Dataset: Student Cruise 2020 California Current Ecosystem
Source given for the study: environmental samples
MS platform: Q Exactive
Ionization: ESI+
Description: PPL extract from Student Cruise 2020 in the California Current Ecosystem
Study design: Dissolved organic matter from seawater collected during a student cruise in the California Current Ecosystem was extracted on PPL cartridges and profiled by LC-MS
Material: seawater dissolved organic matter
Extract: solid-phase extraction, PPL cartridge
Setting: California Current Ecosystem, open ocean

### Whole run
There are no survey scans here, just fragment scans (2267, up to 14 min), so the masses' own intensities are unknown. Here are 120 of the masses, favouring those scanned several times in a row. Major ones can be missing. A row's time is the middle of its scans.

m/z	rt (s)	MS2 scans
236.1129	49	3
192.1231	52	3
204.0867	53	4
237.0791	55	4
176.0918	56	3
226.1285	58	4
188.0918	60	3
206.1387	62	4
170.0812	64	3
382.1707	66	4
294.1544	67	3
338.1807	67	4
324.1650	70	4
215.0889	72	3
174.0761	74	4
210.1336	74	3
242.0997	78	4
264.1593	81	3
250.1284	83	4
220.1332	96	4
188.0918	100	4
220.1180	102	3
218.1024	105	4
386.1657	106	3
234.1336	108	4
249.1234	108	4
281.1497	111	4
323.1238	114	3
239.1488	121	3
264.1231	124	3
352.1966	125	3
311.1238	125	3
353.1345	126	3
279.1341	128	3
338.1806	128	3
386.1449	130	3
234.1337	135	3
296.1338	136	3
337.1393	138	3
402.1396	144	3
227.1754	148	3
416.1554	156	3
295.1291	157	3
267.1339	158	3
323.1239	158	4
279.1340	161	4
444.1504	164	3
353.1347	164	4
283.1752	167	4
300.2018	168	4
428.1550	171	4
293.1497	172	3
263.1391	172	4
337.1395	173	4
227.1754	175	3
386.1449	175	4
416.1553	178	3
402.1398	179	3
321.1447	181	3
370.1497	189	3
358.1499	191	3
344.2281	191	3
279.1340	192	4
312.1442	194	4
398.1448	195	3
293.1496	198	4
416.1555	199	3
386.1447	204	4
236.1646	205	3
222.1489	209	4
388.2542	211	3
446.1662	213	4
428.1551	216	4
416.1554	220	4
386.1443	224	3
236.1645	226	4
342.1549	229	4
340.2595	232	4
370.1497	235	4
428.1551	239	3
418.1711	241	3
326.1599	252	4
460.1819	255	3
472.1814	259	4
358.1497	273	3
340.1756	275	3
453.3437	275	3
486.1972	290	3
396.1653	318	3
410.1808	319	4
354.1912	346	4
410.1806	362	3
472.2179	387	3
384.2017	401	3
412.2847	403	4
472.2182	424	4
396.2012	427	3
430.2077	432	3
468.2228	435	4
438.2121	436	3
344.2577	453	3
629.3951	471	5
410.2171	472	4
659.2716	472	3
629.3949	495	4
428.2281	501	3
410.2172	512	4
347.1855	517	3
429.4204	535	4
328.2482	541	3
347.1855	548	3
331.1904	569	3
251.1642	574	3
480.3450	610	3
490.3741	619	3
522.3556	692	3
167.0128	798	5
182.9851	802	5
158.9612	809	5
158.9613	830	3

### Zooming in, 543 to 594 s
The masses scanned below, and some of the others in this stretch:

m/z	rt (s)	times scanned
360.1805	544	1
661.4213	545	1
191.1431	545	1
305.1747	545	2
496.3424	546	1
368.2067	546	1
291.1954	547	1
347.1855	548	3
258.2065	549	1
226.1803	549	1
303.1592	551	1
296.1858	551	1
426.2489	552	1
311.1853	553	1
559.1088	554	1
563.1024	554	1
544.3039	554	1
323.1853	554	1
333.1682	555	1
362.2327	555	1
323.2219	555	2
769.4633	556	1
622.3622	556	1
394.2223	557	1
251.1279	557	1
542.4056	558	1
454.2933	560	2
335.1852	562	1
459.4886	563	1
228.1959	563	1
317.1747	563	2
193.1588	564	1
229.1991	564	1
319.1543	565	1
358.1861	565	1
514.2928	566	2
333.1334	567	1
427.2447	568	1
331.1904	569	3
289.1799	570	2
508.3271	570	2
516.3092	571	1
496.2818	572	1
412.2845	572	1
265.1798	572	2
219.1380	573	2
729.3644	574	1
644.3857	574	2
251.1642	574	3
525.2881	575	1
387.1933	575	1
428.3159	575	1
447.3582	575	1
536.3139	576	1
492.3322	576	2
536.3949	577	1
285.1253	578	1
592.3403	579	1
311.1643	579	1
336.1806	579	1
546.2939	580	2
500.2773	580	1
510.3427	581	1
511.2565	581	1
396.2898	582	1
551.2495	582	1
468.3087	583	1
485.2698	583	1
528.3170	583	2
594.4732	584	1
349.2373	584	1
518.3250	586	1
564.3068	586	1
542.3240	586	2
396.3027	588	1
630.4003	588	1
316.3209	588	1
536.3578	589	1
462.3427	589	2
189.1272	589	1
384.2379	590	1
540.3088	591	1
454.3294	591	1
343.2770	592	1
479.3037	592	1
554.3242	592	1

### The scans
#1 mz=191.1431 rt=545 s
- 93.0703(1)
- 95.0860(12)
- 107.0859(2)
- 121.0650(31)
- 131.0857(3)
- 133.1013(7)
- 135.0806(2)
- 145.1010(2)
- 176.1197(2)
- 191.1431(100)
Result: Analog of Cashmeran (CC1C(C)(C)C2=C(C(=O)CCC2)C1(C)C); mass difference -16.0313, -CH4. Formula C13H18O, [M+H]+. The link is tentative.
Peak formulas, by exact mass: 93.0703 = C7H9+ (C6H10O lost) | 95.0860 = C7H11+ (C6H8O lost) | 107.0859 = C8H11+ (C5H8O lost) | 121.0650 = C8H9O+ (C5H10 lost) | 131.0857 = C10H11+ (C3H8O lost) | 133.1013 = C10H13+ (C3H6O lost) | 135.0806 = C9H11O+ (C4H8 lost) | 145.1010 = C11H13+ (C2H6O lost) | 191.1431 = C13H19O+ (precursor)

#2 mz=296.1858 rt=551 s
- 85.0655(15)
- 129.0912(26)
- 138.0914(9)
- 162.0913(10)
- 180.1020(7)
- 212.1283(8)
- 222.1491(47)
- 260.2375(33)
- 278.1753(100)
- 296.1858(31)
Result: Composition C16H26NO4+; not identified further.
Peak formulas, by exact mass: 85.0655 = C5H9O+ | 129.0912 = C7H13O2+ (C9H13NO2 lost) | 138.0914 = C8H12NO+ (C8H14O3 lost) | 162.0913 = C10H12NO+ (C6H14O3 lost) | 180.1020 = C10H14NO2+ (C6H12O2 lost) | 212.1283 = C11H18NO3+ (C5H8O lost) | 222.1491 = C13H20NO2+ (C3H6O2 lost) | 278.1753 = C16H24NO3+ (H2O lost) | 296.1858 = C16H26NO4+ (precursor)

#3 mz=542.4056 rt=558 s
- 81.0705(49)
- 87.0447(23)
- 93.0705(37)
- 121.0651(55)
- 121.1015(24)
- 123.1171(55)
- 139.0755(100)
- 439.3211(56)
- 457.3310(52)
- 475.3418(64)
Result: C30H56NO7+; most likely C30H52O7 as [M+NH4]+. No structure assigned.
Peak formulas, by exact mass: 81.0705 = C6H9+ | 87.0447 = C4H7O2+ | 93.0705 = C7H9+ | 121.0651 = C8H9O+ | 121.1015 = C9H13+ | 123.1171 = C9H15+ | 139.0755 = C8H11O2+ | 439.3211 = C29H43O3+

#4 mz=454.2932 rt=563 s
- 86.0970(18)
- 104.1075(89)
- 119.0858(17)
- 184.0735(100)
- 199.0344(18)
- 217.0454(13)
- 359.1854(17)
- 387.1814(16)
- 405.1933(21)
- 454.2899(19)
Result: LPC 13:0, C21H44NO7P, [M+H]+; lysophosphatidylcholine by its class-specific fragments.
Peak formulas, by exact mass: 86.0970 = C5H12N+ | 104.1075 = C5H14NO+ | 119.0858 = C9H11+ | 184.0735 = C5H15NO4P+ | 454.2899 = C21H45NO7P+ (precursor)

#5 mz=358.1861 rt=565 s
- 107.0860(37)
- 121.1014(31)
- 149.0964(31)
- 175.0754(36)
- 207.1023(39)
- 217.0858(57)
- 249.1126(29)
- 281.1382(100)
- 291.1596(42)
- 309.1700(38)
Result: C17H28NO7+; most likely C17H24O7 as [M+NH4]+. No structure assigned.
Peak formulas, by exact mass: 107.0860 = C8H11+ | 121.1014 = C9H13+ | 149.0964 = C10H13O+ | 175.0754 = C11H11O2+ | 207.1023 = C12H15O3+ (C5H13NO4 lost) | 249.1126 = C14H17O4+

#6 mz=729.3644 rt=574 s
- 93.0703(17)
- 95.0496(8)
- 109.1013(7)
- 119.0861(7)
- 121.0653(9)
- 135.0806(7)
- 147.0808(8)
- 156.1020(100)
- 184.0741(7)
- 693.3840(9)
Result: Fragments with one fitting formula: 156.1020 C8H14NO2+, 135.0806 C9H11O+, 121.0653 C8H9O+, 119.0861 C9H11+, 109.1013 C8H13+, 95.0496 C6H7O+, 93.0703 C7H9+. No confident formula. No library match.

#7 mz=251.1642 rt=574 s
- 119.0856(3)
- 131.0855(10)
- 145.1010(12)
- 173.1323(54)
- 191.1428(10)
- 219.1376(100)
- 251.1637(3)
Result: C15H23O3+; most likely C15H22O3 as [M+H]+. No structure assigned.

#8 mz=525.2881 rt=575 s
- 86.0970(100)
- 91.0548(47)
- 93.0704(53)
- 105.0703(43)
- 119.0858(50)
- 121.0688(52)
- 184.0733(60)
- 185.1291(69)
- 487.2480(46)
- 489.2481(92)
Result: Fragments with one fitting formula: 119.0858 C9H11+, 105.0703 C8H9+, 93.0704 C7H9+, 91.0548 C7H7+, 86.0970 C5H12N+. Often a marker: 91.0548 (benzyl or tropylium); isomers are possible. No confident formula. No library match.

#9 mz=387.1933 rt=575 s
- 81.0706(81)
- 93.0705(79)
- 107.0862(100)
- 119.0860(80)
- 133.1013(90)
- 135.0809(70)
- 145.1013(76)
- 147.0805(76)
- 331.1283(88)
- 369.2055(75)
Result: C21H32KO4+; most likely C21H32O4 as [M+K]+. No structure assigned. This scan alone may not settle the call.
Peak formulas, by exact mass: 81.0706 = C6H9+ | 93.0705 = C7H9+ | 107.0862 = C8H11+ | 119.0860 = C9H11+ | 133.1013 = C10H13+ | 135.0809 = C9H11O+ | 145.1013 = C11H13+ | 147.0805 = C10H11O+

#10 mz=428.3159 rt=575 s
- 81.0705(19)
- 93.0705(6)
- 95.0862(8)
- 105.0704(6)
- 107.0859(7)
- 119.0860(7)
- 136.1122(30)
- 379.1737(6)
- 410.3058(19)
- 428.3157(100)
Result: Composition C27H42NO3+; not identified further.
Peak formulas, by exact mass: 81.0705 = C6H9+ | 93.0705 = C7H9+ | 95.0862 = C7H11+ | 105.0704 = C8H9+ | 107.0859 = C8H11+ | 119.0860 = C9H11+ | 136.1122 = C9H14N+ | 410.3058 = C27H40NO2+ (H2O lost) | 428.3157 = C27H42NO3+ (precursor)

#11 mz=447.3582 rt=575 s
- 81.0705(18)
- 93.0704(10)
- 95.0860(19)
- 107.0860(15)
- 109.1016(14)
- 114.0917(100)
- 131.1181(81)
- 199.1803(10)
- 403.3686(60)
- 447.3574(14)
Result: C27H47N2O3+; most likely C27H46N2O3 as [M+H]+. No structure assigned.
Peak formulas, by exact mass: 81.0705 = C6H9+ | 93.0704 = C7H9+ | 95.0860 = C7H11+ | 107.0860 = C8H11+ | 109.1016 = C8H13+ | 114.0917 = C6H12NO+ | 131.1181 = C6H15N2O+ | 199.1803 = C11H23N2O+ | 447.3574 = C27H47N2O3+ (precursor)

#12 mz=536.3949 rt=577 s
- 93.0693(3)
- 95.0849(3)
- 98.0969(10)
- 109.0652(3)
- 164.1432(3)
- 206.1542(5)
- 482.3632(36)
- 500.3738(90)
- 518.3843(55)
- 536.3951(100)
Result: C31H54NO6+; most likely C31H53NO6 as [M+H]+. No structure assigned.
Peak formulas, by exact mass: 98.0969 = C6H12N+ | 206.1542 = C13H20NO+ | 482.3632 = C31H48NO3+ (3 H2O lost) | 500.3738 = C31H50NO4+ (2 H2O lost) | 536.3951 = C31H54NO6+ (precursor)

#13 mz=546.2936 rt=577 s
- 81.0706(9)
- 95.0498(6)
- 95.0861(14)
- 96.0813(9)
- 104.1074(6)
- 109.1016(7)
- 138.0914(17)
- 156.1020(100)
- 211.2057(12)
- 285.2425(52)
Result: Ion formula probably C23H48NO11S+.
Peak formulas, by exact mass: 81.0706 = C6H9+ | 95.0498 = C6H7O+ | 95.0861 = C7H11+ | 109.1016 = C8H13+ | 156.1020 = C8H14NO2+ | 211.2057 = C14H27O+ | 285.2425 = C17H33O3+

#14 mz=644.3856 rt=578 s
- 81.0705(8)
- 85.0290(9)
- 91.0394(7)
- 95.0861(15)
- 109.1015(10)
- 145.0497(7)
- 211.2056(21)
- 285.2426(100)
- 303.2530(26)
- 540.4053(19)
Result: Ion formula probably C29H58NO14+.
Peak formulas, by exact mass: 81.0705 = C6H9+ | 85.0290 = C4H5O2+ | 91.0394 = C3H7O3+ | 95.0861 = C7H11+ | 109.1015 = C8H13+ | 145.0497 = C6H9O4+ | 211.2056 = C14H27O+ | 285.2426 = C17H33O3+

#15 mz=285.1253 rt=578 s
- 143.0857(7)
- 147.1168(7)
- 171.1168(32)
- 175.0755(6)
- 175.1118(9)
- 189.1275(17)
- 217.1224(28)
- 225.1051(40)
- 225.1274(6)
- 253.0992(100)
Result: Ion formula probably C15H22ClO3+.
Peak formulas, by exact mass: 143.0857 = C11H11+ | 147.1168 = C11H15+ (C4H7ClO3 lost) | 171.1168 = C13H15+ | 175.1118 = C12H15O+ (C3H7ClO2 lost) | 189.1275 = C13H17O+ (C2H5ClO2 lost) | 217.1224 = C14H17O2+ | 225.1051 = C13H18ClO+ (C2H4O2 lost) | 253.0992 = C14H18ClO2+ (CH4O lost)

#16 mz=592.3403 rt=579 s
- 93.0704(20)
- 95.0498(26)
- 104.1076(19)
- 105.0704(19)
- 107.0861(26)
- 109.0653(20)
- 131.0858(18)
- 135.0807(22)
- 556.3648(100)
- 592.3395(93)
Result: Precursor loses HCl to 556.3648. Fragments with one fitting formula: 135.0807 C9H11O+, 131.0858 C10H11+, 109.0653 C7H9O+, 107.0861 C8H11+, 105.0704 C8H9+, 104.1076 C5H14NO+, 95.0498 C6H7O+, 93.0704 C7H9+. Often a marker: 104.1076 (choline); isomers are possible. No confident formula. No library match.

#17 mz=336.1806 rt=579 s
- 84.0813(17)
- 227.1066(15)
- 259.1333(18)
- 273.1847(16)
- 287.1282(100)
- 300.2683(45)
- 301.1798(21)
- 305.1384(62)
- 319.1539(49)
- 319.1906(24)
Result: C18H26NO5+; most likely C18H22O5 as [M+NH4]+. No structure assigned.

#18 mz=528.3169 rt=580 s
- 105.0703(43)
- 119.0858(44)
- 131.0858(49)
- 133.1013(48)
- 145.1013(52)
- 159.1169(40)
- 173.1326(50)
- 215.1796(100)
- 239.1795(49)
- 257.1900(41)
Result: Ion formula probably C27H46NO9+.
Peak formulas, by exact mass: 105.0703 = C8H9+ | 119.0858 = C9H11+ | 131.0858 = C10H11+ | 133.1013 = C10H13+ | 145.1013 = C11H13+ | 159.1169 = C12H15+ | 173.1326 = C13H17+ | 215.1796 = C16H23+ | 239.1795 = C18H23+ | 257.1900 = C18H25O+

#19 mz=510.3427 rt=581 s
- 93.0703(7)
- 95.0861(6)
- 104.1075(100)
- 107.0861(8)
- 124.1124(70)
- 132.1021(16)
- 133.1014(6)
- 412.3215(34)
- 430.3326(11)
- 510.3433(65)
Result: Likely LDGCC 18:4, CCC=CCC=CCC=CCC=CCCCCC(=O)OCC(O)COC(OCC[N+](C)(C)C)C(=O)[O-] or a close isomer (C28H47NO7, [M+H]+).
Peak formulas, by exact mass: 93.0703 = C7H9+ | 95.0861 = C7H11+ | 104.1075 = C5H14NO+ | 107.0861 = C8H11+ | 124.1124 = C8H14N+ | 132.1021 = C6H14NO2+ | 133.1014 = C10H13+ | 412.3215 = C27H42NO2+ | 430.3326 = C27H44NO3+ (CH4O4 lost) | 510.3433 = C28H48NO7+ (precursor)

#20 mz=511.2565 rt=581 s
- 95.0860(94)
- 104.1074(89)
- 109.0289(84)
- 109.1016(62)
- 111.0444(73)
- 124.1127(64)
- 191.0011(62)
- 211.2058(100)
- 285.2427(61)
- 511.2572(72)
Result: Fragments with one fitting formula: 124.1127 C8H14N+, 111.0444 C6H7O2+, 109.1016 C8H13+, 109.0289 C6H5O2+, 104.1074 C5H14NO+, 95.0860 C7H11+. Often a marker: 104.1074 (choline); isomers are possible. No confident formula. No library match.

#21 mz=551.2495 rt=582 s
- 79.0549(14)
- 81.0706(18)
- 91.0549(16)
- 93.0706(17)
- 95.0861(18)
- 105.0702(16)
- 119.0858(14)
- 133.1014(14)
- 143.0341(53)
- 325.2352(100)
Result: Tentatively the lipid SQMG 14:0 (C23H44O11S, [M+Na]+). This ion alone may not settle the call.
Peak formulas, by exact mass: 79.0549 = C6H7+ | 81.0706 = C6H9+ | 91.0549 = C7H7+ | 93.0706 = C7H9+ | 95.0861 = C7H11+ | 105.0702 = C8H9+ | 119.0858 = C9H11+ | 133.1014 = C10H13+ | 143.0341 = C6H7O4+ | 325.2352 = C17H34NaO4+

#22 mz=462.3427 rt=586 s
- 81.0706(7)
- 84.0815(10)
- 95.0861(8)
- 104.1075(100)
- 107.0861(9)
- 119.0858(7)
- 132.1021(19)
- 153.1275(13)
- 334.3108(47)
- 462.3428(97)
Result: Ion formula probably C24H48NO7+.
Possible structures for C24H47NO7 [M+H]+ (probability): LDGCC 14:0, CCCCCCCCCCCCCC(=O)OCC(O)COC(OCC[N+](C)(C)C)C(=O)[O-] 0.11 | something else 0.89
Peak formulas, by exact mass: 81.0706 = C6H9+ | 84.0815 = C5H10N+ | 95.0861 = C7H11+ | 104.1075 = C5H14NO+ | 107.0861 = C8H11+ | 119.0858 = C9H11+ | 132.1021 = C6H14NO2+ | 153.1275 = C10H17O+ | 334.3108 = C22H40NO+ | 462.3428 = C24H48NO7+ (precursor)

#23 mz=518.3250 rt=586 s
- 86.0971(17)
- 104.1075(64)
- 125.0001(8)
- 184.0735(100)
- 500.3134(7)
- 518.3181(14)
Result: lysophosphatidylcholine; LPC 18:3; C26H48NO7P; [M+H]+. Double-bond position and branching are not determined.
Peak formulas, by exact mass: 86.0971 = C5H12N+ | 104.1075 = C5H14NO+ | 125.0001 = C2H6O4P+ | 184.0735 = C5H15NO4P+

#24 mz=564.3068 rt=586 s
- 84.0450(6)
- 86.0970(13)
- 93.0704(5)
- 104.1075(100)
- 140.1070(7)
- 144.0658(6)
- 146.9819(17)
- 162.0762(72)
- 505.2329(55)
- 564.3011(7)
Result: Tentatively the lipid LPC 20:5 (C28H48NO7P, [M+Na]+).
Peak formulas, by exact mass: 84.0450 = C4H6NO+ | 86.0970 = C5H12N+ | 93.0704 = C7H9+ | 104.1075 = C5H14NO+ | 140.1070 = C8H14NO+ | 144.0658 = C6H10NO3+ | 146.9819 = C2H5NaO4P+ | 162.0762 = C6H12NO4+ | 505.2329 = C25H39NaO7P+ (C3H9N lost)

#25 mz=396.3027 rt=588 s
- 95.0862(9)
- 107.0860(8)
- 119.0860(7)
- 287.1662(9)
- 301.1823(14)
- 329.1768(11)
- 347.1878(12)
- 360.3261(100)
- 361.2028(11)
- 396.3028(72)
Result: Precursor loses HCl to 360.3261. Fragments with one fitting formula: 119.0860 C9H11+, 107.0860 C8H11+, 95.0862 C7H11+. No confident formula. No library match.

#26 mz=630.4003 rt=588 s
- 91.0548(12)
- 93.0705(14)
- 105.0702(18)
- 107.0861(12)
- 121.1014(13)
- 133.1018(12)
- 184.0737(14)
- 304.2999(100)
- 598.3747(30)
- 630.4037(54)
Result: Composition C36H56NO8+; not identified further.
Peak formulas, by exact mass: 91.0548 = C7H7+ | 93.0705 = C7H9+ | 105.0702 = C8H9+ | 107.0861 = C8H11+ | 121.1014 = C9H13+ | 133.1018 = C10H13+ | 598.3747 = C35H52NO7+ (CH4O lost) | 630.4037 = C36H56NO8+ (precursor)

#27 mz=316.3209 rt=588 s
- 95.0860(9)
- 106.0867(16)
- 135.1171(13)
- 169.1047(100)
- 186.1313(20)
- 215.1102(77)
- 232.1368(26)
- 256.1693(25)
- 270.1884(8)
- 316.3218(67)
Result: C19H42NO2+; most likely C19H38O2 as [M+NH4]+. No structure assigned. Some main peaks are unassigned, so the spectrum may be mixed.

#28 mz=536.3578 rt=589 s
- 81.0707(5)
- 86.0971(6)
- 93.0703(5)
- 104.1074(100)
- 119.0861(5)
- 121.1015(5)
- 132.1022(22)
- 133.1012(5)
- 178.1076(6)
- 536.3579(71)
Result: Likely LDGCC 20:5, CCC=CCC=CCC=CCC=CCC=CCCCC(=O)OCC(O)COC(OCC[N+](C)(C)C)C(=O)[O-] or a close isomer (C30H49NO7, [M+H]+).
Possible structures for C30H49NO7 [M+H]+ (probability): LDGCC 20:5, CCC=CCC=CCC=CCC=CCC=CCCCC(=O)OCC(O)COC(OCC[N+](C)(C)C)C(=O)[O-] 0.23 | something else 0.77
Peak formulas, by exact mass: 81.0707 = C6H9+ | 86.0971 = C5H12N+ | 93.0703 = C7H9+ | 104.1074 = C5H14NO+ | 119.0861 = C9H11+ | 121.1015 = C9H13+ | 132.1022 = C6H14NO2+ | 133.1012 = C10H13+ | 178.1076 = C7H16NO4+ | 536.3579 = C30H50NO7+ (precursor)

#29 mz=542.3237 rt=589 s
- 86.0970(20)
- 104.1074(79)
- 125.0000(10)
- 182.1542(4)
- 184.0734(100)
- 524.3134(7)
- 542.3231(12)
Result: Elutes with scan 24, and the two masses fit one molecule, C28H48NO7P, as [M+Na]+ there and [M+H]+ here. Lipid: LPC 20:5 (C28H48NO7P, [M+H]+).
Peak formulas, by exact mass: 86.0970 = C5H12N+ | 104.1074 = C5H14NO+ | 125.0000 = C2H6O4P+ | 182.1542 = C11H20NO+ | 184.0734 = C5H15NO4P+ | 542.3231 = C28H49NO7P+ (precursor)

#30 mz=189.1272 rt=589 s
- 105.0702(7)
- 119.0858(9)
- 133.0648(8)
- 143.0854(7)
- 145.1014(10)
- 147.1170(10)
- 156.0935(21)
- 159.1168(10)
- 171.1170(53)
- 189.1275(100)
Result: Composition C13H17O+; not identified further.
Peak formulas, by exact mass: 105.0702 = C8H9+ (C5H8O lost) | 119.0858 = C9H11+ (C4H6O lost) | 133.0648 = C9H9O+ (C4H8 lost) | 143.0854 = C11H11+ (C2H6O lost) | 145.1014 = C11H13+ (C2H4O lost) | 147.1170 = C11H15+ (C2H2O lost) | 156.0935 = C12H12+• | 159.1168 = C12H15+ (CH2O lost) | 171.1170 = C13H15+ (H2O lost) | 189.1275 = C13H17O+ (precursor)

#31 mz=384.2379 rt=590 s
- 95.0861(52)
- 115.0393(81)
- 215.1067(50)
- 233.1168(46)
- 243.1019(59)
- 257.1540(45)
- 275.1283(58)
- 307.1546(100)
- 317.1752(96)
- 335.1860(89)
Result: C20H34NO6+; most likely C20H30O6 as [M+NH4]+. No structure assigned.
Peak formulas, by exact mass: 95.0861 = C7H11+ | 115.0393 = C5H7O3+ | 257.1540 = C17H21O2+ | 307.1546 = C17H23O5+ | 317.1752 = C19H25O4+ | 335.1860 = C19H27O5+

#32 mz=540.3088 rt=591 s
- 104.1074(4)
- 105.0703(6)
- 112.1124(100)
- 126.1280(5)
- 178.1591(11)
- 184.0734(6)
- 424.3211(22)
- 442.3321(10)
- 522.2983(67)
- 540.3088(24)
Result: Elutes with scan 23, and together they fit one molecule, C26H48NO7P, as [M+H]+ there and [M+Na]+ here. Going by this scan only: Fragments with one fitting formula: 126.1280 C8H16N+, 112.1124 C7H14N+, 105.0703 C8H9+. No confident formula. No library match.

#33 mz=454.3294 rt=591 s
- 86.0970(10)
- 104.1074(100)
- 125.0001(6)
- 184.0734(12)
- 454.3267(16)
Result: Probably LPC O-14:0, C22H48NO6P, as [M+H]+.
Peak formulas, by exact mass: 86.0970 = C5H12N+ | 104.1074 = C5H14NO+ | 125.0001 = C2H6O4P+ | 184.0734 = C5H15NO4P+ | 454.3267 = C22H49NO6P+ (precursor)

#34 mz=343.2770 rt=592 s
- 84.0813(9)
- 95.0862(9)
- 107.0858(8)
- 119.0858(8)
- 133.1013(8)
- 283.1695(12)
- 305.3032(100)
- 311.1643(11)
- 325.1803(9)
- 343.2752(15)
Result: Fragments with one fitting formula: 133.1013 C10H13+, 119.0858 C9H11+, 107.0858 C8H11+, 95.0862 C7H11+, 84.0813 C5H10N+. No confident formula. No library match.

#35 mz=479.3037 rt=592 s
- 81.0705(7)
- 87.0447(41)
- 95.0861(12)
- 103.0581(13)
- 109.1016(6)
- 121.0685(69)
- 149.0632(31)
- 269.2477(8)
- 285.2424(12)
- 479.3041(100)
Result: Fragments with one fitting formula: 109.1016 C8H13+, 95.0861 C7H11+, 87.0447 C4H7O2+, 81.0705 C6H9+. Ranked ion formulas (unconfirmed): C24H47O7S+, score 0.25. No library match.

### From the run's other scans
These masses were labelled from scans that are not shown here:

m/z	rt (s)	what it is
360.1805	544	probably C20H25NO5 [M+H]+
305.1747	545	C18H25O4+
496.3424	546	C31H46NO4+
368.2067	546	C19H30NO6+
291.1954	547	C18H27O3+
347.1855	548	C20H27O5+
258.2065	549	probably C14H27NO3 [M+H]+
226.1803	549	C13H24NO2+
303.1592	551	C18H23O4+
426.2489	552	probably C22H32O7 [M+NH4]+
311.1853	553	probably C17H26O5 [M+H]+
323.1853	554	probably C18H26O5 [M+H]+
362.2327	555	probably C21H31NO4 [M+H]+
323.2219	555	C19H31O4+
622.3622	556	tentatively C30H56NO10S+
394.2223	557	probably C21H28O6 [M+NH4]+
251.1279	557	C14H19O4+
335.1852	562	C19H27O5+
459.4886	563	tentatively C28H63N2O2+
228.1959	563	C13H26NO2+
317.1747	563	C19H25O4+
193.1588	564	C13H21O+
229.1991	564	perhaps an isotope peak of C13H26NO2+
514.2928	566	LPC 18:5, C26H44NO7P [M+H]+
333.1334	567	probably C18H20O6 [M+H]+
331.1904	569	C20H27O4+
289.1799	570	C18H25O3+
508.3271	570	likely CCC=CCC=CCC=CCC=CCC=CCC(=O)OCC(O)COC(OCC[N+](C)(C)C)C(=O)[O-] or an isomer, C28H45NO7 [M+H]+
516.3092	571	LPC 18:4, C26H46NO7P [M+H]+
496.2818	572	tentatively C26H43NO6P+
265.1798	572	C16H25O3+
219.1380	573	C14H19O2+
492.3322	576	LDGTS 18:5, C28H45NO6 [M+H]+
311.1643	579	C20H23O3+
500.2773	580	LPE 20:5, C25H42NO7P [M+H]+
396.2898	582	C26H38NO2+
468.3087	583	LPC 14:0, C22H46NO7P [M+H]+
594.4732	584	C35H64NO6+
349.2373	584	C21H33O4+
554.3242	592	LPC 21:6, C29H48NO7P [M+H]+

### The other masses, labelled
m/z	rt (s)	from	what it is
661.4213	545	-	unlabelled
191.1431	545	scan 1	probably C13H18O [M+H]+
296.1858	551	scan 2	C16H26NO4+
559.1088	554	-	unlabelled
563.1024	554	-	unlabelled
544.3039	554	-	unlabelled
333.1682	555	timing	probably [M+Na]+ of the molecule that gives 311.1853 (C17H26O5)
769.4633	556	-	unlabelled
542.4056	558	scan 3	probably C30H52O7 [M+NH4]+
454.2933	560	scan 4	LPC 13:0, C21H44NO7P [M+H]+
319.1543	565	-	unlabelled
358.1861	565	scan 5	probably C17H24O7 [M+NH4]+
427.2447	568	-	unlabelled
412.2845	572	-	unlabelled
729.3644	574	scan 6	unlabelled
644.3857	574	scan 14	tentatively C29H58NO14+
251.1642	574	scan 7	probably C15H22O3 [M+H]+
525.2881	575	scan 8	unlabelled
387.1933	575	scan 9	probably C21H32O4 [M+K]+
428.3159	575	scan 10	C27H42NO3+
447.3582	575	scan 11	probably C27H46N2O3 [M+H]+
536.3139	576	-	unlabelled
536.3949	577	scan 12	probably C31H53NO6 [M+H]+
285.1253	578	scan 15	tentatively C15H22ClO3+
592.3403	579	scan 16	unlabelled
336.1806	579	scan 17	probably C18H22O5 [M+NH4]+
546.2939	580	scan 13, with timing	probably [M+NH4]+ of the molecule that gives 551.2495 (tentatively SQMG 14:0)
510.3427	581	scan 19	likely LDGCC 18:4 or an isomer, C28H47NO7 [M+H]+
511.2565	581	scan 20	unlabelled
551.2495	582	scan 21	tentatively SQMG 14:0, C23H44O11S [M+Na]+
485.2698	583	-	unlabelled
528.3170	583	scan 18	tentatively C27H46NO9+
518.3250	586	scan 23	LPC 18:3, C26H48NO7P [M+H]+
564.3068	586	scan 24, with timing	probably [M+Na]+ of the molecule that gives 542.3240 (LPC 20:5)
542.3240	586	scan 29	LPC 20:5, C28H48NO7P [M+H]+
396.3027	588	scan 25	unlabelled
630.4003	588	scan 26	C36H56NO8+
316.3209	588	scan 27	probably C19H38O2 [M+NH4]+ (the spectrum may be mixed)
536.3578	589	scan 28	likely LDGCC 20:5 or an isomer, C30H49NO7 [M+H]+
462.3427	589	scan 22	tentatively C24H48NO7+
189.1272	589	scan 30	C13H17O+
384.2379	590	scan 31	probably C20H30O6 [M+NH4]+
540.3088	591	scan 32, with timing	probably [M+Na]+ of the molecule that gives 518.3250 (LPC 18:3)
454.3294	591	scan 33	likely LPC O-14:0, C22H48NO6P [M+H]+
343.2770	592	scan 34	unlabelled
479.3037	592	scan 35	unlabelled

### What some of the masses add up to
- At 553 s, 2 masses probably come from one molecule, C17H26O5: 311.1853 [M+H]+ and 333.1682 [M+Na]+.
- At 582 s, 2 masses probably come from one molecule, tentatively SQMG 14:0 (C23H44O11S): 551.2495 [M+Na]+ and 546.2939 [M+NH4]+.
- At 586 s, 2 masses probably come from one molecule, LPC 18:3 (C26H48NO7P): 518.3250 [M+H]+ and 540.3088 [M+Na]+.
- At 586 s, 2 masses probably come from one molecule, LPC 20:5 (C28H48NO7P): 542.3240 [M+H]+ and 564.3068 [M+Na]+.